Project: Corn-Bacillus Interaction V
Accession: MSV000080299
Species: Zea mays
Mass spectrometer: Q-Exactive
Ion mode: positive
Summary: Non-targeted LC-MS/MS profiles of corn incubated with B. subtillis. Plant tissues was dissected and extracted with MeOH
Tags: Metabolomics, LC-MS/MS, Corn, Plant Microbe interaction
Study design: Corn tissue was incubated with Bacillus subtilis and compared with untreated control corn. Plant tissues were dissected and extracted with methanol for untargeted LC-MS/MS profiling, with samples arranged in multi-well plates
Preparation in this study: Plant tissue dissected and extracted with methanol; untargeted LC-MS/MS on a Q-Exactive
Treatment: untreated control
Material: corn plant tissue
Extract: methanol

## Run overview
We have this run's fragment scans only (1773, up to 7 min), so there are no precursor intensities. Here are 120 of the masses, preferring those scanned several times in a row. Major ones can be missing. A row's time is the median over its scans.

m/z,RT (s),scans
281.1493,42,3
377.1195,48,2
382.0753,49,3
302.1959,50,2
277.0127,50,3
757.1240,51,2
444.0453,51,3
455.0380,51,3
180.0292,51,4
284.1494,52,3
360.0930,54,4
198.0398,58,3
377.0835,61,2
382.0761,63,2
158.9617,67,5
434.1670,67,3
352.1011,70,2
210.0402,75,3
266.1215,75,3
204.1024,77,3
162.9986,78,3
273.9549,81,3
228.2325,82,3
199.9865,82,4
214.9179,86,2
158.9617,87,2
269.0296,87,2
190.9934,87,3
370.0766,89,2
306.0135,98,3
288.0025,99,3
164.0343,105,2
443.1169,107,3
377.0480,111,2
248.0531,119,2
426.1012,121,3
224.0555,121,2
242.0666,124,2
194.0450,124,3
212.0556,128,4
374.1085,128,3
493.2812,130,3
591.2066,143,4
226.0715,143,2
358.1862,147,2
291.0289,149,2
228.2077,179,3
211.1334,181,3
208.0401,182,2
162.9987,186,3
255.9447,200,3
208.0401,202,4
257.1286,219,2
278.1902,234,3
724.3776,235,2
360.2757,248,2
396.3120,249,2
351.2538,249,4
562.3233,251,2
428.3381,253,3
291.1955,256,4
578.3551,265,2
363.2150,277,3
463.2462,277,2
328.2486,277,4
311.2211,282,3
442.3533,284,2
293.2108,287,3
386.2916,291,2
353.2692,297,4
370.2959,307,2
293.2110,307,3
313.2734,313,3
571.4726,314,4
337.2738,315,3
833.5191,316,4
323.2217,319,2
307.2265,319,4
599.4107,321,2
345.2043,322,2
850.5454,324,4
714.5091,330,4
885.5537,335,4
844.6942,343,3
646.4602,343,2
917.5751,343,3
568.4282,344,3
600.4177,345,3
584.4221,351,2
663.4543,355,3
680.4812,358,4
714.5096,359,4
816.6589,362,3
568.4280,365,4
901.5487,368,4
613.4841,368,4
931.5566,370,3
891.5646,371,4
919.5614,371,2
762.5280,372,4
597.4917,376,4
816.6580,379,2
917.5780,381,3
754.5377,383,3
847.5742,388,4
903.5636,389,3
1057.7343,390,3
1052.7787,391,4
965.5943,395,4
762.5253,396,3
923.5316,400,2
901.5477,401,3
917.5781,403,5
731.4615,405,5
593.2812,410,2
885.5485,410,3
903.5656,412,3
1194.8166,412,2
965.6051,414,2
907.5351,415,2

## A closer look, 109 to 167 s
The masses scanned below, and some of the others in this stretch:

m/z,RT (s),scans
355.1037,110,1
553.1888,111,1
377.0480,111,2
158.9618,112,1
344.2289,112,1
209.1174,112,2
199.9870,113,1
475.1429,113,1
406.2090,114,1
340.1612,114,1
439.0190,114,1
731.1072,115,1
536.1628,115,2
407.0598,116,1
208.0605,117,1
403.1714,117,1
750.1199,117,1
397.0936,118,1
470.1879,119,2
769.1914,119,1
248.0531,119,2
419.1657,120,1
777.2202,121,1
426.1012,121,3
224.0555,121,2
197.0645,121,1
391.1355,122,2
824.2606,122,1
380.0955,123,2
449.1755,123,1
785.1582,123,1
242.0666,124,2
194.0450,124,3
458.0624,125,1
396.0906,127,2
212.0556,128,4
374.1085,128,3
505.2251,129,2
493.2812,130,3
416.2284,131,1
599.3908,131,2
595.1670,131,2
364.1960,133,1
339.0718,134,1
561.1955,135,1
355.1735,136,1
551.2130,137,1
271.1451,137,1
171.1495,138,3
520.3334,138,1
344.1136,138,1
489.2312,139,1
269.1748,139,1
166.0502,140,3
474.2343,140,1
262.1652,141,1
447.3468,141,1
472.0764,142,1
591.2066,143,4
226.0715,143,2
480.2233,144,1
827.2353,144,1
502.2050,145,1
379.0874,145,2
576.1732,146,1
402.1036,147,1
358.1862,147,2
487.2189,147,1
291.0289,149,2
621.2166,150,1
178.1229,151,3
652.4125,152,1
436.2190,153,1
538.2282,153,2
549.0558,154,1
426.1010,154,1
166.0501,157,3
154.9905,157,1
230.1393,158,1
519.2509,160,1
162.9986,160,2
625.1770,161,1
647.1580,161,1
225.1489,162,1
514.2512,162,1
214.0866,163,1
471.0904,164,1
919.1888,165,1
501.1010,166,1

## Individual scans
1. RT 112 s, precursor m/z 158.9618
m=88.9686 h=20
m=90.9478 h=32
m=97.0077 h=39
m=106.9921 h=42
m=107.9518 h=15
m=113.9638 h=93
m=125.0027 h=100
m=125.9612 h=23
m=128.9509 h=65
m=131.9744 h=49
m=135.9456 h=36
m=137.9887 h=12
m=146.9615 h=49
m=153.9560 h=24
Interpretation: Reads as salt cluster ion.

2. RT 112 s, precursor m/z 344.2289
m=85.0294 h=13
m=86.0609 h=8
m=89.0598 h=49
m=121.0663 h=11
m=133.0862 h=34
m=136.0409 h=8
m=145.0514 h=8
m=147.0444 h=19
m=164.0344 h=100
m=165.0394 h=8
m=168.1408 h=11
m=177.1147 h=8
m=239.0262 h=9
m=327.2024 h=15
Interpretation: Composition C14H34NO8+; not identified further.
Annotated peaks:
  327.2024 C14H31O8+ (loss of NH3)
  147.0444 C9H7O2+
  133.0862 C6H13O3+
  89.0598 C4H9O2+
  85.0294 C4H5O2+

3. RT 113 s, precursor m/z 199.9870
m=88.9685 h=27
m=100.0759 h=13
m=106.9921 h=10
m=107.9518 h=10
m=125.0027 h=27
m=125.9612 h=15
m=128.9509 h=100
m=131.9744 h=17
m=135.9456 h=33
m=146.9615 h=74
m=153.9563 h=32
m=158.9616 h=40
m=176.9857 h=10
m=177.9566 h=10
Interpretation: Reads as inorganic or metal-containing ion.

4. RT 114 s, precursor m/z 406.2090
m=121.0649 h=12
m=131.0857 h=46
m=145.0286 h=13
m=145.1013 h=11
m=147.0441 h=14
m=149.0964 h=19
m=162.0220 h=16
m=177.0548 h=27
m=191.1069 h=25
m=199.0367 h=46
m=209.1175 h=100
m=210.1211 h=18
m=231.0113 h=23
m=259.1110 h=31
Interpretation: Tentatively 12:4+3O fatty acyl hexoside, O=C(O)CC1CCC(=O)C1CC=CCCOC1OC(CO)C(O)C(O)C1O or a related isomer (C18H28O9, [M+NH4]+). This scan alone may not settle the call.
Annotated peaks:
  209.1175 C12H17O3+ (loss of C6H15NO6)
  191.1069 C12H15O2+
  177.0548 C10H9O3+
  149.0964 C10H13O+
  147.0441 C9H7O2+
  145.1013 C11H13+
  145.0286 C9H5O2+
  131.0857 C10H11+
  121.0649 C8H9O+

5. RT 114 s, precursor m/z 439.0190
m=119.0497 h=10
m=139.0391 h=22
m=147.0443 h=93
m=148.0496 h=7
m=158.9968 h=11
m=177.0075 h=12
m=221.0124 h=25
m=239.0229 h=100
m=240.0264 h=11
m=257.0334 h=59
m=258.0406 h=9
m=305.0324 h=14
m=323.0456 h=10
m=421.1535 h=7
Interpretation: Tentative formulas, best first: C15H11N4O10S+ 0.53; C11H17N2NaO11PS+ 0.09. The first would be C15H10N4O10S as [M+H]+. If C15H11N4O10S+: fragment formulas: 323.0456 C12H11N4O5S+, 258.0406 C13H8NO5+, 147.0443 C9H7O2+, 139.0391 C7H7O3+, 119.0497 C8H7O+.

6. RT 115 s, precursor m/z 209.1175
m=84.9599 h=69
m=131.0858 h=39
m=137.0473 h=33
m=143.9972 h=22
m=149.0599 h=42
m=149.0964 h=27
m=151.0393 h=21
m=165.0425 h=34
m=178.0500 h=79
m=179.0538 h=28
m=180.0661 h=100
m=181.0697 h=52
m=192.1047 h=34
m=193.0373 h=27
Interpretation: Tentative composition C12H17O3+. Some main peaks are unassigned, so the spectrum may be mixed.

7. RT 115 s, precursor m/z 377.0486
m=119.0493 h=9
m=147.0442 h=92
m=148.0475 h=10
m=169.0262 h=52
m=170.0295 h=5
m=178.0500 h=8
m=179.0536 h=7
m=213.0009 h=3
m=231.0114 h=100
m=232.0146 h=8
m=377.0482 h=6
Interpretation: [M+Na]+ of C15H14O10; best candidate, uncertain: O=C(O)CC(O)(C(=O)O)C(OC(=O)C=Cc1ccc(O)cc1)C(=O)O.
Possible structures for C15H14O10 [M+Na]+ (probability):
  O=C(O)CC(O)(C(=O)O)C(OC(=O)C=Cc1ccc(O)cc1)C(=O)O, p=0.61
  not listed, p=0.39
Annotated peaks:
  377.0482 precursor
  231.0114 C6H8NaO8+ (loss of C9H6O2)
  169.0262 C9H6NaO2+
  147.0442 C9H7O2+
  119.0493 C8H7O+

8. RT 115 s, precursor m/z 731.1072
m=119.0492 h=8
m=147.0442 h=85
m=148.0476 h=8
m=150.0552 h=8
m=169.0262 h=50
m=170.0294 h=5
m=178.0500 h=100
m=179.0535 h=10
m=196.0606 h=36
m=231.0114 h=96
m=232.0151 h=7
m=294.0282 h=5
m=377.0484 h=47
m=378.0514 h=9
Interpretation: Appears at about the same time as scan 7, and together they fit one molecule, C15H14O10, as [M+Na]+ there and [2M+Na]+ here. That would make the ion C30H28NaO20+.
Possible structures for C15H14O10 [2M+Na]+ (probability):
  O=C(O)CC(O)(C(=O)O)C(OC(=O)C=Cc1ccc(O)cc1)C(=O)O, p=0.19
  not listed, p=0.81
Annotated peaks:
  377.0484 C15H14NaO10+
  231.0114 C6H8NaO8+
  169.0262 C9H6NaO2+
  147.0442 C9H7O2+
  119.0492 C8H7O+

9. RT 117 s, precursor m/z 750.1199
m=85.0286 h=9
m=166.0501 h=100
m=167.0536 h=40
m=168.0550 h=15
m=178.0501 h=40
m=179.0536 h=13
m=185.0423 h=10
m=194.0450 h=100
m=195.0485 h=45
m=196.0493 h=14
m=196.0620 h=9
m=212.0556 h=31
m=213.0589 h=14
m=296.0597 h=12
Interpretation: Low-mass fragments fit 85.0286 C4H5O2+.

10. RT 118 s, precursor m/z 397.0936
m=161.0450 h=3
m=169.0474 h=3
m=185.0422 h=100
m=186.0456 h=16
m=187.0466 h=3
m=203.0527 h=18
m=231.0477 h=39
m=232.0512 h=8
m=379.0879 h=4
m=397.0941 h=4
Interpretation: Tentatively DIMBOA + O-Hex, COc1ccc2c(c1)OC(OC1OC(CO)C(O)C(O)C1O)C(=O)N2O or a related isomer (C15H19NO10, [M+Na]+). The selected precursor is its M+1 isotope peak.

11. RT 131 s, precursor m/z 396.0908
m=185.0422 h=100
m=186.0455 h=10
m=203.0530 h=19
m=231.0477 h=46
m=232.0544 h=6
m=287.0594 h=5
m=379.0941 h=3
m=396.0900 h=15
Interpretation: [M+Na]+ of C15H19NO10; probably DIMBOA + O-Hex, COc1ccc2c(c1)OC(OC1OC(CO)C(O)C(O)C1O)C(=O)N2O or a near isomer.
Annotated peaks:
  396.0900 precursor
  231.0477 C7H12NaO7+ (loss of C8H7NO3)
  203.0530 C6H12NaO6+ (loss of C9H7NO4)
  185.0422 C6H10NaO5+

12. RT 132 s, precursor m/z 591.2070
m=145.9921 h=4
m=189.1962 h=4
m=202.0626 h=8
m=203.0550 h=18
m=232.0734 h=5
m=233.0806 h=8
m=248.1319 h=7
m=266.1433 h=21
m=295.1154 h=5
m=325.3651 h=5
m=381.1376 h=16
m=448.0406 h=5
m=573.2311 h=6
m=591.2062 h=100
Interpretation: Tentative composition C27H36NaO13+. This scan alone may not settle the call.
Annotated peaks:
  591.2062 precursor
  295.1154 C13H20NaO6+
  233.0806 C13H13O4+
  232.0734 C13H12O4+•
  203.0550 C8H11O6+
  202.0626 C12H10O3+•

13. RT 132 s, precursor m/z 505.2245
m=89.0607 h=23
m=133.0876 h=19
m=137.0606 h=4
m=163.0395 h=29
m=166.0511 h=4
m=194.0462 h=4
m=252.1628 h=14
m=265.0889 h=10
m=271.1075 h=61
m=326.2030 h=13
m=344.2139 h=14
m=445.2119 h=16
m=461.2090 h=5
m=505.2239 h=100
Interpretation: Low-mass fragments fit 137.0606 C8H9O2+, 89.0607 C4H9O2+. Commonly read as 89.0607 (polyethylene glycol unit), though other structures fit.

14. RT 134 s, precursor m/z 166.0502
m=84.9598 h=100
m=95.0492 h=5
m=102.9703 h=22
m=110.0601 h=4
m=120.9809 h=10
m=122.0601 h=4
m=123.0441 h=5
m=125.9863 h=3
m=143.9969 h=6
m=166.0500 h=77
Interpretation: Composition C8H8NO3+; not identified further. Possibly formed in the source. Some main peaks are unassigned, so the spectrum may be mixed.

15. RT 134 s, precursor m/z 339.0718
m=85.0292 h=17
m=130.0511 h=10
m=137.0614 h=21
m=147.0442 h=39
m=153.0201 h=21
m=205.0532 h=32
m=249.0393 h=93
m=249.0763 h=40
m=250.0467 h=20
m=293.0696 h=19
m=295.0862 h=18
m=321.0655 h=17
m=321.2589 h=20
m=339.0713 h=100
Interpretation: Low-mass fragments fit 85.0292 C4H5O2+.

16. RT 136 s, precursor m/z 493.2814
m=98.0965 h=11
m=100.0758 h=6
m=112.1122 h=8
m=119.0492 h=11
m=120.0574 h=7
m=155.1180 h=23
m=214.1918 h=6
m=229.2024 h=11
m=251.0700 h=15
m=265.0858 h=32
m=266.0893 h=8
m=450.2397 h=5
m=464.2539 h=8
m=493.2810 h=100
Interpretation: Tentatively O=C1C2c3cc(ccc3OC2c2ccc(O)cc2)C2CC(O)=NCCCN1CCCCNCCCN2 or a related isomer (C28H36N4O4, [M+H]+).
Possible structures for C28H36N4O4 [M+H]+ (probability):
  O=C1C2c3cc(ccc3OC2c2ccc(O)cc2)C2CC(O)=NCCCN1CCCCNCCCN2, p=0.35
  O=C1CC2NCCCNCCCCN(CCCN1)C(=O)C=Cc1ccc(O)c(c1)Oc1ccc2cc1, p=0.12
  O=C1CC2NCCCNCCCCN(CCCN1)C(=O)C1c3c(cccc32)OC1c1ccc(O)cc1, p=0.11
  O=C1CC2NCCCCNCCCN(CCCN1)C(=O)C1c3cc2ccc3OC1c1ccc(O)cc1, p=0.06
  not listed, p=0.36
Annotated peaks:
  493.2810 precursor
  464.2539 C27H34N3O4+ (loss of CH3N)
  450.2397 C26H32N3O4+ (loss of C2H5N)
  265.0858 C17H13O3+
  251.0700 C16H11O3+
  229.2024 C11H25N4O+
  214.1918 C11H24N3O+
  155.1180 C8H15N2O+
  120.0574 C8H8O+•
  119.0492 C8H7O+
  112.1122 C7H14N+
  100.0758 C5H10NO+
  98.0965 C6H12N+

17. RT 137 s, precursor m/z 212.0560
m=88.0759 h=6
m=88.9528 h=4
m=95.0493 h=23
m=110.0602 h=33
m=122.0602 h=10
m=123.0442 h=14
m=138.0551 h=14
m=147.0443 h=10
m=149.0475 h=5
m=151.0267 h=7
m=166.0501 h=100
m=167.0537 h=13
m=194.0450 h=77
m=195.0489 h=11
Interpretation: Likely DIMBOA, COc1ccc2c(c1)OC(O)C(=O)N2O (C9H9NO5, [M+H]+). Likely class: Benzoxazines.
Possible structures for C9H9NO5 [M+H]+ (probability):
  DIMBOA, COc1ccc2c(c1)OC(O)C(=O)N2O, p=0.79
  not listed, p=0.21
Annotated peaks:
  194.0450 C9H8NO4+ (loss of H2O)
  166.0501 C8H8NO3+ (loss of CH2O2)
  138.0551 C7H8NO2+ (loss of C2H2O3)
  123.0442 C7H7O2+ (loss of C2H3NO3)
  122.0602 C7H8NO+ (loss of C2H2O4)
  110.0602 C6H8NO+ (loss of C3H2O4)
  95.0493 C6H7O+ (loss of C3H3NO4)

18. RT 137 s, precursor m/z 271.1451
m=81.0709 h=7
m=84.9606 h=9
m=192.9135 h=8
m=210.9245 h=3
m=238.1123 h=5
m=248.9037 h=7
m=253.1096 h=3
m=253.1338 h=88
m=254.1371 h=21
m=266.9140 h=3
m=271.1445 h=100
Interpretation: Tentative formulas, best first: C16H19N2O2+ 0.80. The first would be C16H18N2O2 as [M+H]+. If C16H19N2O2+: assigned ions: 253.1338 C16H17N2O+, 81.0709 C6H9+. Mass differences fit H2O to 253.1338.

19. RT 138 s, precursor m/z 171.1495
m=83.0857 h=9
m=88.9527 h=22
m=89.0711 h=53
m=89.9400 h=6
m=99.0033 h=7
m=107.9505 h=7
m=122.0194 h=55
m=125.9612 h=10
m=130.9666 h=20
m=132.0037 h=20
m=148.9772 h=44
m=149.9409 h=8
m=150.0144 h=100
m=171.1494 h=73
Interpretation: Tentative composition C9H19N2O+. This ion alone may not settle the call. Some main peaks are unassigned, so the spectrum may be mixed.

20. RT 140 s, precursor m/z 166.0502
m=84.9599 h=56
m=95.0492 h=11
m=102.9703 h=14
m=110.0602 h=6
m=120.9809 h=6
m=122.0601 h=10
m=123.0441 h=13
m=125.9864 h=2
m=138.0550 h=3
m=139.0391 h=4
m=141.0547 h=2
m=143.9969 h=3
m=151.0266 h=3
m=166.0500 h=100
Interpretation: Composition C8H8NO3+; not identified further. Possibly formed in the source.

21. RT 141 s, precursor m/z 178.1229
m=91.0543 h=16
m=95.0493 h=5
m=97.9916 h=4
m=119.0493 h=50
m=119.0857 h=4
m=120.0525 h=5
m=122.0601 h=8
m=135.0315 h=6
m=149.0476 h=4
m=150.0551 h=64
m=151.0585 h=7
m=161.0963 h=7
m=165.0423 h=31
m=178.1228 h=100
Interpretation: Ion C11H16NO+, likely [M+H]+ of C11H15NO; structure open.

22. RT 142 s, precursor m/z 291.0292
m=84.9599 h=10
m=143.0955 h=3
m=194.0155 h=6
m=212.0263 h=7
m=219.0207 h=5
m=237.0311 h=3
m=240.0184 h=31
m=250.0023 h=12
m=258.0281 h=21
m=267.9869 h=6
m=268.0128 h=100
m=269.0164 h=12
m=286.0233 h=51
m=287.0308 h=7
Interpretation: Reads as metal adduct ion.

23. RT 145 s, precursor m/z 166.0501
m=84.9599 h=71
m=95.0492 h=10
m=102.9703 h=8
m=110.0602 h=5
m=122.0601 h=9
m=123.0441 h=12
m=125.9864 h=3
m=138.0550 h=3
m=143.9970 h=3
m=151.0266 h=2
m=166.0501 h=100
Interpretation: Composition C8H8NO3+; not identified further. Possibly formed in the source.

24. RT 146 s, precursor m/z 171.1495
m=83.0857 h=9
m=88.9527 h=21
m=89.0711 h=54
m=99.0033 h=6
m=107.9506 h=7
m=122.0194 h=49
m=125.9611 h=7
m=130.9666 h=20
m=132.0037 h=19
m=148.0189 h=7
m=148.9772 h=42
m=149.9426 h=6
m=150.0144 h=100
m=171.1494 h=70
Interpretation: Tentative composition C9H19N2O+. This ion alone may not settle the call. Some main peaks are unassigned, so the spectrum may be mixed.

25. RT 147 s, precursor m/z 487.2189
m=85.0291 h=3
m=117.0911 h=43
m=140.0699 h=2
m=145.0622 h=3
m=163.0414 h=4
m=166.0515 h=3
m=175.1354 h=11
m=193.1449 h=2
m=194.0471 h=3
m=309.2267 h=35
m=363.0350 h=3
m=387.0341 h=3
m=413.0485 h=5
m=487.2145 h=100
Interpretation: Low-mass fragments fit 85.0291 C4H5O2+.

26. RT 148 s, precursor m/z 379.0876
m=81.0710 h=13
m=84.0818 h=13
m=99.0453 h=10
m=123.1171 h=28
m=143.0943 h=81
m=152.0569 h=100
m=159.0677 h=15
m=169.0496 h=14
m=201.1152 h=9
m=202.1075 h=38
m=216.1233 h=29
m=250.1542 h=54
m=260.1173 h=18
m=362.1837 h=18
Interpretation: Low-mass fragments fit 123.1171 C9H15+, 84.0818 C5H10N+.

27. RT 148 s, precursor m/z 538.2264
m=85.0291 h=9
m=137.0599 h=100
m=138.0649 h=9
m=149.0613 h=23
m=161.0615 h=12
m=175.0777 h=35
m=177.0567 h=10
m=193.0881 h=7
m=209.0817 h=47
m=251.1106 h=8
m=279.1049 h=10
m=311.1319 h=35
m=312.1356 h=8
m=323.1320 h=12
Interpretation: [M+NH4]+ of C26H32O11; probably Dehydrodiconiferyl alcohol 4-O-beta-D-glucopyranoside, COc1cc(C2Oc3c(OC)cc(C=CCO)cc3C2CO)ccc1OC1OC(CO)C(O)C(O)C1O or a near isomer.
Possible structures for C26H32O11 [M+NH4]+ (probability):
  Dehydrodiconiferyl alcohol 4-O-beta-D-glucopyranoside, COc1cc(C2Oc3c(OC)cc(C=CCO)cc3C2CO)ccc1OC1OC(CO)C(O)C(O)C1O, p=0.41
  Symplocosin, COc1cc(C2OCC3C(c4ccc(OC5OC(CO)C(O)C(O)C5O)c(OC)c4)OCC23)ccc1O, p=0.12
  not listed, p=0.47
Annotated peaks:
  209.0817 C11H13O4+
  177.0567 C13H7N+•
  137.0599 C8H9O2+
  85.0291 C4H5O2+

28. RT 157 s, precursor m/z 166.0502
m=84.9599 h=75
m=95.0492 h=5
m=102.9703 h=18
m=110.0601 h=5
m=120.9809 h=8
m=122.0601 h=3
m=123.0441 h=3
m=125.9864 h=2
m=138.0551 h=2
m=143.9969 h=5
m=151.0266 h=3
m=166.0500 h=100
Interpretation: Likely calcium adduct ion: CaC2H12N3O3+.

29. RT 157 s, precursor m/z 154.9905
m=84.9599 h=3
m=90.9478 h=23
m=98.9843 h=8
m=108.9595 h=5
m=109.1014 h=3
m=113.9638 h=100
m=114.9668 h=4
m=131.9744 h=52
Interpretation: Reads as inorganic or metal-containing ion.

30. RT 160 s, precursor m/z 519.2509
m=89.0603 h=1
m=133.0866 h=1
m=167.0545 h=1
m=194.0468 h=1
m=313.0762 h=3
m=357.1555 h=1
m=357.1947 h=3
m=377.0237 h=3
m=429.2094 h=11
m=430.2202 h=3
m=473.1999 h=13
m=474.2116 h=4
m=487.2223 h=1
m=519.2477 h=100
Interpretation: Low-mass fragments fit 133.0866 C6H13O3+, 89.0603 C4H9O2+.

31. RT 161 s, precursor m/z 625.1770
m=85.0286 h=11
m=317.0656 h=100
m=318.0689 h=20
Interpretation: Neutral formula C28H32O16 ([M+H]+); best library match isorhamnetin-3-O-rutinoside, SMILES C1(COC2OC(C)C(O)C(O)C2O)OC(Oc2c(-c3ccc(O)c(OC)c3)oc3cc(O)cc(O)c3c2=O)C(O)C(O)C1O. The isomer Isorhamnetin 3-O-neohesperidoside (COc1cc(-c2oc3cc(O)cc(O)c3c(=O)c2OC2OC(CO)C(O)C(O)C2OC2OC(C)C(O)C(O)C2O)ccc1O) fits about as well.
Annotated peaks:
  317.0656 C16H13O7+
  85.0286 C4H5O2+

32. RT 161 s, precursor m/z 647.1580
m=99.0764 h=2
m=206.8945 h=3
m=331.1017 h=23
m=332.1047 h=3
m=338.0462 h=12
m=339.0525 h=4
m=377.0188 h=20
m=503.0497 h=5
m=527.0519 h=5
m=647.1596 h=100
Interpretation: Appears at about the same time as scan 31, and the two masses fit one molecule, C28H32O16, as [M+H]+ there and [M+Na]+ here. [M+Na]+ of C28H32O16; probably isorhamnetin-3-O-rutinoside, COc1cc(-c2oc3cc(O)cc(O)c3c(=O)c2OC2OC(COC3OC(C)C(O)C(O)C3O)C(O)C(O)C2O)ccc1O or a near isomer.
Possible structures for C28H32O16 [M+Na]+ (probability):
  isorhamnetin-3-O-rutinoside, COc1cc(-c2oc3cc(O)cc(O)c3c(=O)c2OC2OC(COC3OC(C)C(O)C(O)C3O)C(O)C(O)C2O)ccc1O, p=0.35
  Isorhamnetin 3-O-neohesperidoside, COc1cc(-c2oc3cc(O)cc(O)c3c(=O)c2OC2OC(CO)C(O)C(O)C2OC2OC(C)C(O)C(O)C2O)ccc1O, p=0.07
  7-O-Methylrutin, COc1cc(O)c2c(=O)c(OC3OC(COC4OC(C)C(O)C(O)C4O)C(O)C(O)C3O)c(-c3ccc(O)c(O)c3)oc2c1, p=0.06
  Azaleatin 3-rutinoside, COc1cc(O)cc2oc(-c3ccc(O)c(O)c3)c(OC3OC(COC4OC(C)C(O)C(O)C4O)C(O)C(O)C3O)c(=O)c12, p=0.04
  not listed, p=0.48

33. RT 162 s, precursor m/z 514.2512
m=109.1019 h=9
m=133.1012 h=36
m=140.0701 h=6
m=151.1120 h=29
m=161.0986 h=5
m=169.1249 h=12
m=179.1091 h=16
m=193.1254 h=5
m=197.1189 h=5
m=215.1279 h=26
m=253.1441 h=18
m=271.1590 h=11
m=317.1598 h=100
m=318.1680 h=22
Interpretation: Low-mass fragments fit 151.1120 C10H15O+, 133.1012 C10H13+, 109.1019 C8H13+.

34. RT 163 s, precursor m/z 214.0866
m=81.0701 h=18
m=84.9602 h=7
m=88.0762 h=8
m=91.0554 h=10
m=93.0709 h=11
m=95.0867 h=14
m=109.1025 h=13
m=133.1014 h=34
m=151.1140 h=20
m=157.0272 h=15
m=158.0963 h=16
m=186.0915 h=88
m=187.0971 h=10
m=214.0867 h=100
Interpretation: Tentative composition C13H12NO2+.

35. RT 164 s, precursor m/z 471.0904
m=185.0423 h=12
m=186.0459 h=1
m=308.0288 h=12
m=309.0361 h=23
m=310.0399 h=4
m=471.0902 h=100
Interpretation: [M+Na]+ of C21H20O11; probably Kaempferol-3-O-glucoside, O=c1c(OC2OC(CO)C(O)C(O)C2O)c(-c2ccc(O)cc2)oc2cc(O)cc(O)c12 or a near isomer.
Annotated peaks:
  471.0902 precursor
  309.0361 C15H10NaO6+ (loss of C6H10O5)
  308.0288 C15H9NaO6+•
  185.0423 C6H10NaO5+

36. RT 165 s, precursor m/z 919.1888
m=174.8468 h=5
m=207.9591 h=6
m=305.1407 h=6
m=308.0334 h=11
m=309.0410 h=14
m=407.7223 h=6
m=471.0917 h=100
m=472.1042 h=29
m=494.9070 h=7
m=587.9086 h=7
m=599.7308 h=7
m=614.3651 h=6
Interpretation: Comes out with scan 35, and the two masses fit one molecule, C21H20O11, as [M+Na]+ there and [2M+Na]+ here. That would make the ion C42H40NaO22+.
Annotated peaks:
  309.0410 C17H9O6+

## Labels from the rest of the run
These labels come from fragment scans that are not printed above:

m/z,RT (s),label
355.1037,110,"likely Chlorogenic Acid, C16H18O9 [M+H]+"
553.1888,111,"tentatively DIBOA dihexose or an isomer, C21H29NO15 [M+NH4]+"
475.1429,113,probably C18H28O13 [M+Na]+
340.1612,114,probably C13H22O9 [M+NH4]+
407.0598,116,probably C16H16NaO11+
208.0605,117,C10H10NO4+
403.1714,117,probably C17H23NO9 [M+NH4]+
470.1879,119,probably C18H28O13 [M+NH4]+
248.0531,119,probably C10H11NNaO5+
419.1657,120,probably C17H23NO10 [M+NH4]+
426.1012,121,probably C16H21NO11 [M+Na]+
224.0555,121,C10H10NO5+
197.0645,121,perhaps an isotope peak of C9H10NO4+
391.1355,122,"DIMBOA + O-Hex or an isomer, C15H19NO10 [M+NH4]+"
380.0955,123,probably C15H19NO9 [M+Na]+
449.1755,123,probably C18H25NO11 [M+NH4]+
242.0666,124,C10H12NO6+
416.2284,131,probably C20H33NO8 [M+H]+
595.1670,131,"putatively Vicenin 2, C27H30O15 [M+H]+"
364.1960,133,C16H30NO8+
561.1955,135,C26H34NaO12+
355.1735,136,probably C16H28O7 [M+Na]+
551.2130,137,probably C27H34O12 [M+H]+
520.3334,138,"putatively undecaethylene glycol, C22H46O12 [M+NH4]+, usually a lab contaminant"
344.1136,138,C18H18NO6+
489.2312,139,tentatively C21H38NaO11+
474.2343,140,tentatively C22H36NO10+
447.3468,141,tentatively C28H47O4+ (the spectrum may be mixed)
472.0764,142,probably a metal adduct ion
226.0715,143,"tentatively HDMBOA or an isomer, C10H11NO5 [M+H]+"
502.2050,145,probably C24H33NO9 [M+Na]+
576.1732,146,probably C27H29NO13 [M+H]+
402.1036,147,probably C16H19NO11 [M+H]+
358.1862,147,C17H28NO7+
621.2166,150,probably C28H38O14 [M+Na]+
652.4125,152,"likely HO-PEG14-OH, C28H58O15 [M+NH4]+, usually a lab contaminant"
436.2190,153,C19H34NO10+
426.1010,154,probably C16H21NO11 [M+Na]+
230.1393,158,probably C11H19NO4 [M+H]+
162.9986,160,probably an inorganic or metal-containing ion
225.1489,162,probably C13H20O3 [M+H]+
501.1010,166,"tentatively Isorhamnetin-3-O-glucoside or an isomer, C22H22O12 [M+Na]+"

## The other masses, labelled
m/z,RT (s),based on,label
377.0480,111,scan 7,"tentatively O=C(O)CC(O)(C(=O)O)C(OC(=O)C=Cc1ccc(O)cc1)C(=O)O, C15H14O10 [M+Na]+"
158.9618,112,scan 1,probably a salt cluster ion
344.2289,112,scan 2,C14H34NO8+
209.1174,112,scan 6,tentatively C12H17O3+ (the spectrum may be mixed)
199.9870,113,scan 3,probably an inorganic or metal-containing ion
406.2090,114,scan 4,"tentatively 12:4+3O fatty acyl hexoside or an isomer, C18H28O9 [M+NH4]+"
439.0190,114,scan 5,unlabelled
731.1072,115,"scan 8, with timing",probably [2M+Na]+ of the molecule that gives 377.0480 (C15H14O10)
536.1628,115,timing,probably [M+H]+ of the molecule that gives 553.1888 (tentatively DIBOA dihexose or an isomer)
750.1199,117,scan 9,unlabelled
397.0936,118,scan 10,perhaps an isotope peak of C15H19NNaO10+
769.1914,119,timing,probably [2M+Na]+ of the molecule that gives 391.1355 (DIMBOA + O-Hex or an isomer)
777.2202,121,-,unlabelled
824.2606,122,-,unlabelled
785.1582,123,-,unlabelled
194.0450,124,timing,probably [M+H-H2O]+ of the molecule that gives 212.0556 (likely DIMBOA)
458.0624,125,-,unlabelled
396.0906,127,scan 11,"likely DIMBOA + O-Hex or an isomer, C15H19NO10 [M+Na]+"
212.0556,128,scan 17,"likely DIMBOA, C9H9NO5 [M+H]+"
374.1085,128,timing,probably [M+H]+ of the molecule that gives 396.0906 (likely DIMBOA + O-Hex or an isomer)
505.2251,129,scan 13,unlabelled
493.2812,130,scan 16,"tentatively O=C1C2c3cc(ccc3OC2c2ccc(O)cc2)C2CC(O)=NCCCN1CCCCNCCCN2 or an isomer, C28H36N4O4 [M+H]+"
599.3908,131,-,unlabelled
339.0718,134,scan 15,unlabelled
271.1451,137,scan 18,unlabelled
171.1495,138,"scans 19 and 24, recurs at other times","tentatively C9H19N2O+ (the spectrum may be mixed) (perhaps background, or a peak's tail)"
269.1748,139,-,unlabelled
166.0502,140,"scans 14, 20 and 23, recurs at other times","probably C8H8NO3+ (the spectrum may be mixed) (perhaps background, or a peak's tail)"
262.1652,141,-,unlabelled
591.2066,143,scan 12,tentatively C27H36NaO13+
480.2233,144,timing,probably [M+H]+ of the molecule that gives 502.2050 (C24H33NO9)
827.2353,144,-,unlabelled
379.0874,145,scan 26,unlabelled
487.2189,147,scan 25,unlabelled
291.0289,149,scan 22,probably a metal adduct ion
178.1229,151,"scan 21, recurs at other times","probably C11H15NO [M+H]+ (perhaps background, or a peak's tail)"
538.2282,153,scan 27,"likely Dehydrodiconiferyl alcohol 4-O-beta-D-glucopyranoside or an isomer, C26H32O11 [M+NH4]+"
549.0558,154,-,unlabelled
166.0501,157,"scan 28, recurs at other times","probably a calcium adduct ion (perhaps background, or a peak's tail)"
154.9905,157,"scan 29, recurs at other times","probably an inorganic or metal-containing ion (perhaps background, or a peak's tail)"
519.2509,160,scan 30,unlabelled
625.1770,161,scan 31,"putatively isorhamnetin-3-O-rutinoside or an isomer, C28H32O16 [M+H]+"
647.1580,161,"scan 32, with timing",probably [M+Na]+ of the molecule that gives 625.1770 (putatively isorhamnetin-3-O-rutinoside or an isomer)
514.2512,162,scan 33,unlabelled
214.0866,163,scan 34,tentatively C13H12NO2+
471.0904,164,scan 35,"likely Kaempferol-3-O-glucoside or an isomer, C21H20O11 [M+Na]+"
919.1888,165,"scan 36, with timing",probably [2M+Na]+ of the molecule that gives 471.0904 (likely Kaempferol-3-O-glucoside or an isomer)

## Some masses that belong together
- At 111 s, 2 masses probably come from one molecule, tentatively DIBOA dihexose or an isomer (C21H29NO15): 553.1888 [M+NH4]+ and 536.1628 [M+H]+.
- At 111 s, 2 masses probably come from one molecule, tentatively O=C(O)CC(O)(C(=O)O)C(OC(=O)C=Cc1ccc(O)cc1)C(=O)O (C15H14O10): 377.0480 [M+Na]+ and 731.1072 [2M+Na]+.
- At 122 s, 2 masses probably come from one molecule, DIMBOA + O-Hex or an isomer (C15H19NO10): 391.1355 [M+NH4]+ and 769.1914 [2M+Na]+.
- At 127 s, 2 masses probably come from one molecule, likely DIMBOA + O-Hex or an isomer (C15H19NO10): 396.0906 [M+Na]+ and 374.1085 [M+H]+.
- At 128 s, 2 masses probably come from one molecule, likely DIMBOA (C9H9NO5): 212.0556 [M+H]+ and 194.0450 [M+H-H2O]+.
- At 145 s, 2 masses probably come from one molecule, C24H33NO9: 502.2050 [M+Na]+ and 480.2233 [M+H]+.
- At 161 s, 2 masses probably come from one molecule, putatively isorhamnetin-3-O-rutinoside or an isomer (C28H32O16): 625.1770 [M+H]+ and 647.1580 [M+Na]+.
- At 164 s, 2 masses probably come from one molecule, likely Kaempferol-3-O-glucoside or an isomer (C21H20O11): 471.0904 [M+Na]+ and 919.1888 [2M+Na]+.